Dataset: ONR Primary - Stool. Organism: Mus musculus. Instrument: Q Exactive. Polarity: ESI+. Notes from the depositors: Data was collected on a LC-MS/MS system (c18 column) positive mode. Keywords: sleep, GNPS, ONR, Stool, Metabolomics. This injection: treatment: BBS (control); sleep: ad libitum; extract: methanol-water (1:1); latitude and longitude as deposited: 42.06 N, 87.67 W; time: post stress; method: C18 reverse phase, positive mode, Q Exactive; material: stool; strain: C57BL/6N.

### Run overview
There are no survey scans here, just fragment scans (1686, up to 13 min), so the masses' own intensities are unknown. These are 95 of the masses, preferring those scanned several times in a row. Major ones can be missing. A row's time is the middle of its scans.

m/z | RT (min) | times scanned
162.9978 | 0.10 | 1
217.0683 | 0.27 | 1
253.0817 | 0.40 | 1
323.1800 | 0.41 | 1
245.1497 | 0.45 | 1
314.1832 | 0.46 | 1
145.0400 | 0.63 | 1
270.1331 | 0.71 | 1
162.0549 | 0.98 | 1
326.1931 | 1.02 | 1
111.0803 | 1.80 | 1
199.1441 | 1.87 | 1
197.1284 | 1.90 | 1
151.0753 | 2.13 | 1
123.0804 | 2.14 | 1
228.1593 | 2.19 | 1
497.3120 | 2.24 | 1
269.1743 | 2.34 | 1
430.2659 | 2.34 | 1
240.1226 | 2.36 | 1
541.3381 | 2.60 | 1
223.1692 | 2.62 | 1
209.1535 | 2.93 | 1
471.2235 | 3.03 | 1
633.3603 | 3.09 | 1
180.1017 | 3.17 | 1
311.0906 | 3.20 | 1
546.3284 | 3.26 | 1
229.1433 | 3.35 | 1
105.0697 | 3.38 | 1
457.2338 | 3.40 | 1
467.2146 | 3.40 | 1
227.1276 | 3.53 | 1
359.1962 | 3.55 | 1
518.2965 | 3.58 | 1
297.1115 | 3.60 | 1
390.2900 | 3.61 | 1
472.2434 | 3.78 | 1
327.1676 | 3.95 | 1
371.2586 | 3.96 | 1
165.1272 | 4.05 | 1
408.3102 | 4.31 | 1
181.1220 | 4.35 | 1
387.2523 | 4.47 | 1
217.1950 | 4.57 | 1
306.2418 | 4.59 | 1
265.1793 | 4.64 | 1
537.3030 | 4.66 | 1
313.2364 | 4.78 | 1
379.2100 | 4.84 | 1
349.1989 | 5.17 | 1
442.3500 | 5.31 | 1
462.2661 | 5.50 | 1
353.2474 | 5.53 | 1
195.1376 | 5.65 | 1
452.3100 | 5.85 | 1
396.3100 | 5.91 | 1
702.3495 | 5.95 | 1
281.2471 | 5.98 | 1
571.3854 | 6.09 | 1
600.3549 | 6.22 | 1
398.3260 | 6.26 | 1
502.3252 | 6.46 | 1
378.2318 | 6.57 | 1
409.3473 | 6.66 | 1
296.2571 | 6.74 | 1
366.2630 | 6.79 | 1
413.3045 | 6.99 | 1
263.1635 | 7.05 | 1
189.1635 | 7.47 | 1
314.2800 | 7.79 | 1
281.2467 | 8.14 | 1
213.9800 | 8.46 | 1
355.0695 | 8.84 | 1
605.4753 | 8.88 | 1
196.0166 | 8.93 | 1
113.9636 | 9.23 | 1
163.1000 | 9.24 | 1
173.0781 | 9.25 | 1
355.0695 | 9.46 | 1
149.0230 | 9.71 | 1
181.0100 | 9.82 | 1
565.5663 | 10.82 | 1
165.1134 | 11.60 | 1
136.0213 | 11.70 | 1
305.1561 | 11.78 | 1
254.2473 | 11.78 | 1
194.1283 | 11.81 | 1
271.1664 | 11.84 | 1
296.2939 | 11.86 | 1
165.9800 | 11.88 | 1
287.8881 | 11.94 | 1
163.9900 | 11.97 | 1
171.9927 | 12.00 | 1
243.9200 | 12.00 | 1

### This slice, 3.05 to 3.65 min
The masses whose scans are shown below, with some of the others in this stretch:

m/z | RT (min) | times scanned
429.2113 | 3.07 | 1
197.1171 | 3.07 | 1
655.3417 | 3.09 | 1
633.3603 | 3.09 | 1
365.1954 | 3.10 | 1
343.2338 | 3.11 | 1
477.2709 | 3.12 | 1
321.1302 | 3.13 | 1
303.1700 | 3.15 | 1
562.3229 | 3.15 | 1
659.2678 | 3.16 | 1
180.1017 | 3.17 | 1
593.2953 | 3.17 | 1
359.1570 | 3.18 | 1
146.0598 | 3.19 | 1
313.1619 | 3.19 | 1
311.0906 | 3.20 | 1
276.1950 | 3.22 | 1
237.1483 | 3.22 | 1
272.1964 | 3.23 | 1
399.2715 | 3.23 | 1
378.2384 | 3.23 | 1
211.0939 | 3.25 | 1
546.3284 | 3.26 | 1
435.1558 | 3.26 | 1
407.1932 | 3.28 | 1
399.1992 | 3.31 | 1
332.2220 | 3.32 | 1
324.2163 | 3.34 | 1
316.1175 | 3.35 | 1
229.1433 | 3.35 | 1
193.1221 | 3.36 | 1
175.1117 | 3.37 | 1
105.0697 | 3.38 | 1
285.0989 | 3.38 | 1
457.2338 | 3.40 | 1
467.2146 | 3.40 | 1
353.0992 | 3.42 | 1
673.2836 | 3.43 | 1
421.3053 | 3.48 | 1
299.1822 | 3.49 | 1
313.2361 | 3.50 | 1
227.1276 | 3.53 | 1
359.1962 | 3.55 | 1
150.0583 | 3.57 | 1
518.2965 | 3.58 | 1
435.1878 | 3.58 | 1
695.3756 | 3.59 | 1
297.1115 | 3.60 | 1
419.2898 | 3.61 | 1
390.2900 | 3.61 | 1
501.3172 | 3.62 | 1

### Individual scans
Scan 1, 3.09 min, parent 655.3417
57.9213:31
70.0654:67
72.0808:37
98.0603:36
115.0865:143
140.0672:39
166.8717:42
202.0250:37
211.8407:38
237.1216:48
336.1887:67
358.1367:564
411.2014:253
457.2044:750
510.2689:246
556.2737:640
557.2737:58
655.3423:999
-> Likely formula C31H48N6O8 ([M+Na]+, ion C31H48N6NaO8+). Likely class: Polypeptides.
Fragment ions:
- 655.3423: precursor
- 237.1216: C10H18N2NaO3+
- 115.0865: C5H11N2O+
- 98.0603: C5H8NO+
- 72.0808: C4H10N+
- 70.0654: C4H8N+

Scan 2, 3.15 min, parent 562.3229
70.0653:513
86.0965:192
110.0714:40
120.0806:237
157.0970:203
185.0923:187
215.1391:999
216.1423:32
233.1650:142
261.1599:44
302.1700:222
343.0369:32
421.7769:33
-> Likely formula C28H43N5O7 ([M+H]+, ion C28H44N5O7+). Likely class: Polypeptides.
Fragment ions:
- 302.1700: C13H24N3O5+
- 261.1599: C15H21N2O2+
- 233.1650: C14H21N2O+
- 215.1391: C10H19N2O3+
- 185.0923: C8H13N2O3+
- 157.0970: C7H13N2O2+
- 120.0806: C8H10N+
- 110.0714: C5H8N3+
- 86.0965: C5H12N+
- 70.0653: C4H8N+

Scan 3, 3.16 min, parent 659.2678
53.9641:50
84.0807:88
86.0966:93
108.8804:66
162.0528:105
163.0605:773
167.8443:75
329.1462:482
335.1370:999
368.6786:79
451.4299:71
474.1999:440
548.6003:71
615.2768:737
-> Best ion formula, uncertain: C33H40N4NaO9+. Likely class: Tetrapyrroles and derivatives.
Fragment ions:
- 615.2768: C32H40N4NaO7+ (loss of CO2)
- 335.1370: C18H20N2NaO3+
- 162.0528: C7H9NNaO2+
- 86.0966: C5H12N+
- 84.0807: C5H10N+

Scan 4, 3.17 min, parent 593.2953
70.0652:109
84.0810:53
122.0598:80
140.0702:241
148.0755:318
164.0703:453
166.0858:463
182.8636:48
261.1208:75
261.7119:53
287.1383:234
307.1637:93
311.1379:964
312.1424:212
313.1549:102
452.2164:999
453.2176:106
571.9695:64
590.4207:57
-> Likely formula C32H40N4O7 ([M+H]+, ion C32H41N4O7+). Likely class: Tetrapyrroles and derivatives.
Fragment ions:
- 452.2164: C25H30N3O5+
- 313.1549: C18H21N2O3+
- 311.1379: C18H19N2O3+
- 307.1637: C16H23N2O4+
- 287.1383: C16H19N2O3+
- 166.0858: C9H12NO2+
- 164.0703: C9H10NO2+
- 148.0755: C9H10NO+
- 140.0702: C7H10NO2+
- 122.0598: C7H8NO+
- 84.0810: C5H10N+
- 70.0652: C4H8N+

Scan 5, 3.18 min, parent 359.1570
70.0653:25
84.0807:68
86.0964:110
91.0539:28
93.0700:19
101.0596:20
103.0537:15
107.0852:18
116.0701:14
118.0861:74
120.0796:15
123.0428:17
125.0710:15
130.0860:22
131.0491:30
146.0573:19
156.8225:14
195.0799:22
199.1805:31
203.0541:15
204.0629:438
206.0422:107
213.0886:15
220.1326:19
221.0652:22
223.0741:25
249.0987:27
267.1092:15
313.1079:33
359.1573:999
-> Best ion formula, uncertain: C17H24N2NaO5+.
Fragment ions:
- 359.1573: precursor
- 220.1326: C13H18NO2+
- 206.0422: C8H9NNaO4+
- 204.0629: C9H11NNaO3+
- 195.0799: C14H11O+
- 146.0573: C7H9NNaO+
- 131.0491: C9H7O+
- 130.0860: C6H12NO2+
- 118.0861: C5H12NO2+
- 107.0852: C8H11+
- 101.0596: C5H9O2+
- 93.0700: C7H9+
- 91.0539: C7H7+
- 86.0964: C5H12N+
- 84.0807: C5H10N+
- 70.0653: C4H8N+

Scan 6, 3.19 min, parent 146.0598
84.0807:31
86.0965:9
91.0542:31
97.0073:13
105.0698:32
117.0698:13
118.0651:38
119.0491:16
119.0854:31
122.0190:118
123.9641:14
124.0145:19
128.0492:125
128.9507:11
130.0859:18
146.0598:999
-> Composition C9H8NO+; not identified further.

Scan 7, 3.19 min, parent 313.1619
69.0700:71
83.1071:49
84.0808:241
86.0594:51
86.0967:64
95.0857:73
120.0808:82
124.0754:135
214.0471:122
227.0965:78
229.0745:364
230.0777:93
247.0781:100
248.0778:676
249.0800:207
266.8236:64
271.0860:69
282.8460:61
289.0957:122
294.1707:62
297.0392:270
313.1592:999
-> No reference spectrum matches. Formula: undetermined. By mass alone: 120.0808 C8H10N+, 95.0857 C7H11+, 86.0967 C5H12N+, 86.0594 C4H8NO+, 84.0808 C5H10N+, 69.0700 C5H9+. Often a marker: 84.0808 (lysine or pipecolate immonium); isomers are possible.

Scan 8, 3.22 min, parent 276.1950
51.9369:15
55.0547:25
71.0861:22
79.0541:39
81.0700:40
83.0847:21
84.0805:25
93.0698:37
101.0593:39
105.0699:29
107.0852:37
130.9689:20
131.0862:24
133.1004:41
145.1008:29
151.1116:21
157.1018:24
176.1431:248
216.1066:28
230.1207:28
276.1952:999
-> Composition C17H26NO2+; not identified further.
Fragment ions:
- 276.1952: precursor
- 176.1431: C12H18N+
- 157.1018: C12H13+
- 151.1116: C10H15O+
- 145.1008: C11H13+
- 133.1004: C10H13+
- 131.0862: C10H11+
- 107.0852: C8H11+
- 105.0699: C8H9+
- 101.0593: C5H9O2+
- 93.0698: C7H9+
- 84.0805: C5H10N+
- 83.0847: C6H11+
- 81.0700: C6H9+
- 79.0541: C6H7+
- 71.0861: C5H11+
- 55.0547: C4H7+

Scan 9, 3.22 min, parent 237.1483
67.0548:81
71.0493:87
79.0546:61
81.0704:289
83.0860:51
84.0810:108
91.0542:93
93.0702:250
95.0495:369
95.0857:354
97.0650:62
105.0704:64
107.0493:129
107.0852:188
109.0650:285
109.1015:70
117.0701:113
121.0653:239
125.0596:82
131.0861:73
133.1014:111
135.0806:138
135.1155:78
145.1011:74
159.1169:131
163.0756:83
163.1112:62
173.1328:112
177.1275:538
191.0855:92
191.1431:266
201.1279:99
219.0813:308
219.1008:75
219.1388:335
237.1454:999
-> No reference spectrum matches. Formula: undetermined. Mass differences fit H2O to 219.1388, CH2O2 to 191.1431, C2H4O2 to 177.1275, CH2O2 + H2O to 173.1328. By mass alone: 173.1328 C13H17+, 159.1169 C12H15+, 145.1011 C11H13+, 135.0806 C9H11O+, 133.1014 C10H13+, 131.0861 C10H11+, 125.0596 C7H9O2+, 121.0653 C8H9O+, 117.0701 C9H9+, 109.1015 C8H13+, 109.0650 C7H9O+, 107.0852 C8H11+, 107.0493 C7H7O+, 105.0704 C8H9+, 97.0650 C6H9O+, 95.0857 C7H11+, 95.0495 C6H7O+, 93.0702 C7H9+, 91.0542 C7H7+, 84.0810 C5H10N+, 83.0860 C6H11+, 81.0704 C6H9+, 79.0546 C6H7+, 71.0493 C4H7O+, 67.0548 C5H7+. Often a marker: 91.0542 (benzyl or tropylium), 84.0810 (lysine or pipecolate immonium); isomers are possible.

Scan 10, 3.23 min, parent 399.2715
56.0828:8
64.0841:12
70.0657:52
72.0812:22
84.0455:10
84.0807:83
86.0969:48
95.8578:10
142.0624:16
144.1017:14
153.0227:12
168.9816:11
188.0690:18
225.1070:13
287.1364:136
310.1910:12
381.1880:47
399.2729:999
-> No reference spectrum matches. Formula: undetermined. By mass alone: 144.1017 C7H14NO2+, 86.0969 C5H12N+, 84.0807 C5H10N+, 72.0812 C4H10N+, 70.0657 C4H8N+. Often a marker: 86.0969 (leucine or isoleucine immonium), 84.0807 (lysine or pipecolate immonium), 70.0657 (proline immonium); isomers are possible.

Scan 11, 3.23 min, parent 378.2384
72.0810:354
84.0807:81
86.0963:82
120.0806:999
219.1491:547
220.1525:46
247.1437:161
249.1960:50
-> Tentatively Phe-Leu-Val, CC(C)CC(NC(=O)C(N)Cc1ccccc1)C(=O)NC(C(=O)O)C(C)C or a related isomer (C20H31N3O4, [M+H]+). Likely class: Polypeptides.
Fragment ions:
- 249.1960: C15H25N2O+
- 247.1437: C14H19N2O2+
- 219.1491: C13H19N2O+
- 120.0806: C8H10N+
- 86.0963: C5H12N+
- 84.0807: C5H10N+
- 72.0810: C4H10N+

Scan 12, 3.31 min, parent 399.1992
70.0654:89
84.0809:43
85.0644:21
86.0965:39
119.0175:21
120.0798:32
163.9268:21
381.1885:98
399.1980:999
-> Formula C22H24F2N4O ([M+H]+), rings plus double bonds: 12. No structure assigned.
Fragment ions:
- 399.1980: precursor
- 381.1885: C22H23F2N4+ (loss of H2O)
- 120.0798: C8H10N+
- 86.0965: C5H12N+
- 85.0644: C5H9O+
- 84.0809: C5H10N+
- 70.0654: C4H8N+

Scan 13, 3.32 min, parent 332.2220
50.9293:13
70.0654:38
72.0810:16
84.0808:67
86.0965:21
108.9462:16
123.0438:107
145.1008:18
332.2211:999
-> Composition C20H30NO3+; not identified further.
Fragment ions:
- 332.2211: precursor
- 145.1008: C11H13+
- 123.0438: C7H7O2+
- 86.0965: C5H12N+
- 84.0808: C5H10N+
- 72.0810: C4H10N+
- 70.0654: C4H8N+

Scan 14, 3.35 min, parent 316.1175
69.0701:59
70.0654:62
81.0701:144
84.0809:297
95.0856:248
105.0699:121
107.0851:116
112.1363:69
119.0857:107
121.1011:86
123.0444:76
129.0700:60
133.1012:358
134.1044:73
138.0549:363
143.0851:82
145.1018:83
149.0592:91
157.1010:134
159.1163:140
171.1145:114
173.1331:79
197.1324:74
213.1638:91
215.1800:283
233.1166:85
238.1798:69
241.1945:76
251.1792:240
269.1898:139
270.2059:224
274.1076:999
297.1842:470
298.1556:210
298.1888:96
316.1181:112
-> Likely formula C17H17NO5 ([M+H]+, ion C17H18NO5+). This scan alone may not settle the call.
Fragment ions:
- 316.1181: precursor
- 274.1076: C15H16NO4+ (loss of C2H2O)
- 233.1166: C14H17O3+ (loss of C3HNO2)
- 197.1324: C15H17+
- 159.1163: C12H15+
- 157.1010: C12H13+
- 149.0592: C9H9O2+
- 145.1018: C11H13+
- 143.0851: C11H11+
- 138.0549: C7H8NO2+
- 133.1012: C10H13+
- 129.0700: C10H9+
- 123.0444: C7H7O2+
- 121.1011: C9H13+
- 119.0857: C9H11+
- 107.0851: C8H11+
- 105.0699: C8H9+
- 95.0856: C7H11+
- 84.0809: C5H10N+
- 81.0701: C6H9+
- 70.0654: C4H8N+
- 69.0701: C5H9+

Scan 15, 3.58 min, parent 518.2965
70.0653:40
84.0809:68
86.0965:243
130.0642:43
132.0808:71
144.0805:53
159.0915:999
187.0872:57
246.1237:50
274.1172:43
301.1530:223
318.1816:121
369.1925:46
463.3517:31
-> Likely formula C26H39N5O6 ([M+H]+, ion C26H40N5O6+). Likely class: Polypeptides.
Fragment ions:
- 369.1925: C20H25N4O3+
- 318.1816: C17H24N3O3+
- 274.1172: C14H16N3O3+
- 246.1237: C13H16N3O2+
- 187.0872: C11H11N2O+
- 159.0915: C10H11N2+
- 144.0805: C10H10N+
- 132.0808: C9H10N+
- 130.0642: C9H8N+
- 86.0965: C5H12N+
- 84.0809: C5H10N+

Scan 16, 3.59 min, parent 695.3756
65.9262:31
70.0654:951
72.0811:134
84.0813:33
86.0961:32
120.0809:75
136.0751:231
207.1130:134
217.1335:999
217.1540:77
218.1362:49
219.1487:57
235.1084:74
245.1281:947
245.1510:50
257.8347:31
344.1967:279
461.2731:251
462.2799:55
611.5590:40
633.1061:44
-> Likely formula C36H50N6O8 ([M+H]+, ion C36H51N6O8+). Likely class: Polypeptides.
Fragment ions:
- 344.1967: C19H26N3O3+
- 245.1510: C12H17N6+
- 245.1281: C14H17N2O2+
- 235.1084: C12H15N2O3+
- 219.1487: C13H19N2O+
- 217.1540: C10H21N2O3+
- 217.1335: C13H17N2O+
- 207.1130: C11H15N2O2+
- 136.0751: C8H10NO+
- 120.0809: C8H10N+
- 72.0811: C4H10N+
- 70.0654: C4H8N+
Candidates for C36H50N6O8 [M+H]+, with the chance of each:
- CC(NC(=O)C(N)Cc1ccc(O)cc1)C(=O)N1CCCC1C(=O)NC(Cc1ccccc1)C(=O)NC(C(=O)NC(C(=O)O)C(C)C)C(C)C (in silico), p=0.23
- none of these, p=0.77

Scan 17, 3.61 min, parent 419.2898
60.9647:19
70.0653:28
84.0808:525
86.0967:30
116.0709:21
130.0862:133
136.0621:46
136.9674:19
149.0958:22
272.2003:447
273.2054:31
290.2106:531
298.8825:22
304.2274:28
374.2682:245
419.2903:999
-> Best ion formula, uncertain: C24H39N2O4+. This ion alone may not settle the call.
Fragment ions:
- 419.2903: precursor
- 374.2682: C23H36NO3+ (loss of CH3NO)
- 304.2274: C19H30NO2+
- 290.2106: C18H28NO2+
- 272.2003: C18H26NO+
- 149.0958: C10H13O+
- 130.0862: C6H12NO2+
- 116.0709: C5H10NO2+
- 86.0967: C5H12N+
- 84.0808: C5H10N+
- 70.0653: C4H8N+

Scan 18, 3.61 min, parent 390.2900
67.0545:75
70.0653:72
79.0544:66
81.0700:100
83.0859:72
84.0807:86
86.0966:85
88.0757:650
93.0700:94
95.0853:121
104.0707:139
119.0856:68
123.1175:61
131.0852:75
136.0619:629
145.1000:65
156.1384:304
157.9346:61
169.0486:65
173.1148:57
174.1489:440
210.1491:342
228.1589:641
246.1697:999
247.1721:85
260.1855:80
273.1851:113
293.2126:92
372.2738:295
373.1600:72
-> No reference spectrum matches. Formula: undetermined. By mass alone: 174.1489 C9H20NO2+, 156.1384 C9H18NO+, 131.0852 C10H11+, 123.1175 C9H15+, 119.0856 C9H11+, 104.0707 C4H10NO2+, 95.0853 C7H11+, 93.0700 C7H9+, 88.0757 C4H10NO+, 86.0966 C5H12N+, 84.0807 C5H10N+, 83.0859 C6H11+, 81.0700 C6H9+, 79.0544 C6H7+, 70.0653 C4H8N+, 67.0545 C5H7+.

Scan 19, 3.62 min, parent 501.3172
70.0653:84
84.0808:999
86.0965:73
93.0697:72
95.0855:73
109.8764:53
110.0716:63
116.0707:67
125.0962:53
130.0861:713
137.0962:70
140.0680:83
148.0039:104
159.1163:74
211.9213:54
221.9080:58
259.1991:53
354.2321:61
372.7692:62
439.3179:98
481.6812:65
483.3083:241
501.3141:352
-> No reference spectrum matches. Formula: undetermined. Mass differences fit H2O to 483.3083. By mass alone: 159.1163 C12H15+, 137.0962 C9H13O+, 130.0861 C6H12NO2+, 125.0962 C8H13O+, 116.0707 C5H10NO2+, 95.0855 C7H11+, 93.0697 C7H9+, 86.0965 C5H12N+, 84.0808 C5H10N+, 70.0653 C4H8N+. Often a marker: 84.0808 (lysine or pipecolate immonium); isomers are possible.

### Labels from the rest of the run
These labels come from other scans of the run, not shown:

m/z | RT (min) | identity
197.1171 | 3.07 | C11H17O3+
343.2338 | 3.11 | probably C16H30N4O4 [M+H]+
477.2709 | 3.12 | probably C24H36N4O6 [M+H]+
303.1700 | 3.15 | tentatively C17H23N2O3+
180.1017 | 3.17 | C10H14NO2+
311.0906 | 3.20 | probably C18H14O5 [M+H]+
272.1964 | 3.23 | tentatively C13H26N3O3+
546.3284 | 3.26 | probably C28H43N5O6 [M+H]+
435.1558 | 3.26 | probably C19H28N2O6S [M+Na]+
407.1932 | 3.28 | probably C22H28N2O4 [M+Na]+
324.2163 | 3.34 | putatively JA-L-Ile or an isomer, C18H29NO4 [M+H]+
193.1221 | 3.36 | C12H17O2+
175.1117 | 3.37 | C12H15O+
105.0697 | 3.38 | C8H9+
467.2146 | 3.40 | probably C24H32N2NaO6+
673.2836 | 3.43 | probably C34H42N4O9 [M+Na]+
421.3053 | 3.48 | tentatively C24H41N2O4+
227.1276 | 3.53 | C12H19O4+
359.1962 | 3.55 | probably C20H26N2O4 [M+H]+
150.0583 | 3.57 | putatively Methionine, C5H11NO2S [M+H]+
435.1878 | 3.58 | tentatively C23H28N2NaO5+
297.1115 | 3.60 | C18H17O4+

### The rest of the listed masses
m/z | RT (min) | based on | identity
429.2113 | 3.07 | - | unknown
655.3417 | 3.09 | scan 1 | probably C31H48N6O8 [M+Na]+
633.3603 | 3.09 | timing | probably [M+H]+ of the molecule that gives 655.3417 (C31H48N6O8)
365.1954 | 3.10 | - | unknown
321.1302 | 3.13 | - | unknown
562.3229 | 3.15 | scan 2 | probably C28H43N5O7 [M+H]+
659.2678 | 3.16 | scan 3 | tentatively C33H40N4NaO9+
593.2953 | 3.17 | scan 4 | probably C32H40N4O7 [M+H]+
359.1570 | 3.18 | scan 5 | tentatively C17H24N2NaO5+
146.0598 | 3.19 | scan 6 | probably C9H8NO+
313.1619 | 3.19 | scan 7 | unknown
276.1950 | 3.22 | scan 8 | C17H26NO2+
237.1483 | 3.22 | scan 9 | unknown
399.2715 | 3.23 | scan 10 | unknown
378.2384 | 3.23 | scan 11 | tentatively Phe-Leu-Val or an isomer, C20H31N3O4 [M+H]+
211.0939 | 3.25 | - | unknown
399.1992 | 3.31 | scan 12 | probably C22H24F2N4O [M+H]+
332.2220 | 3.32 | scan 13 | C20H30NO3+
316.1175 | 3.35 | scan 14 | probably C17H17NO5 [M+H]+
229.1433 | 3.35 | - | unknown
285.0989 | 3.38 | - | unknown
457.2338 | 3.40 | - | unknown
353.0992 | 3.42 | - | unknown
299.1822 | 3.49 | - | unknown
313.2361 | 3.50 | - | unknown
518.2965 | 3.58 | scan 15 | probably C26H39N5O6 [M+H]+
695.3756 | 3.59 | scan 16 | probably C36H50N6O8 [M+H]+
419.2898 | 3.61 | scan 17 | tentatively C24H39N2O4+
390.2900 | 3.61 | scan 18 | unknown
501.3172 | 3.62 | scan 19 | unknown

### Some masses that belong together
- At 3.09 min, 2 masses probably come from one molecule, C31H48N6O8: 655.3417 [M+Na]+ and 633.3603 [M+H]+.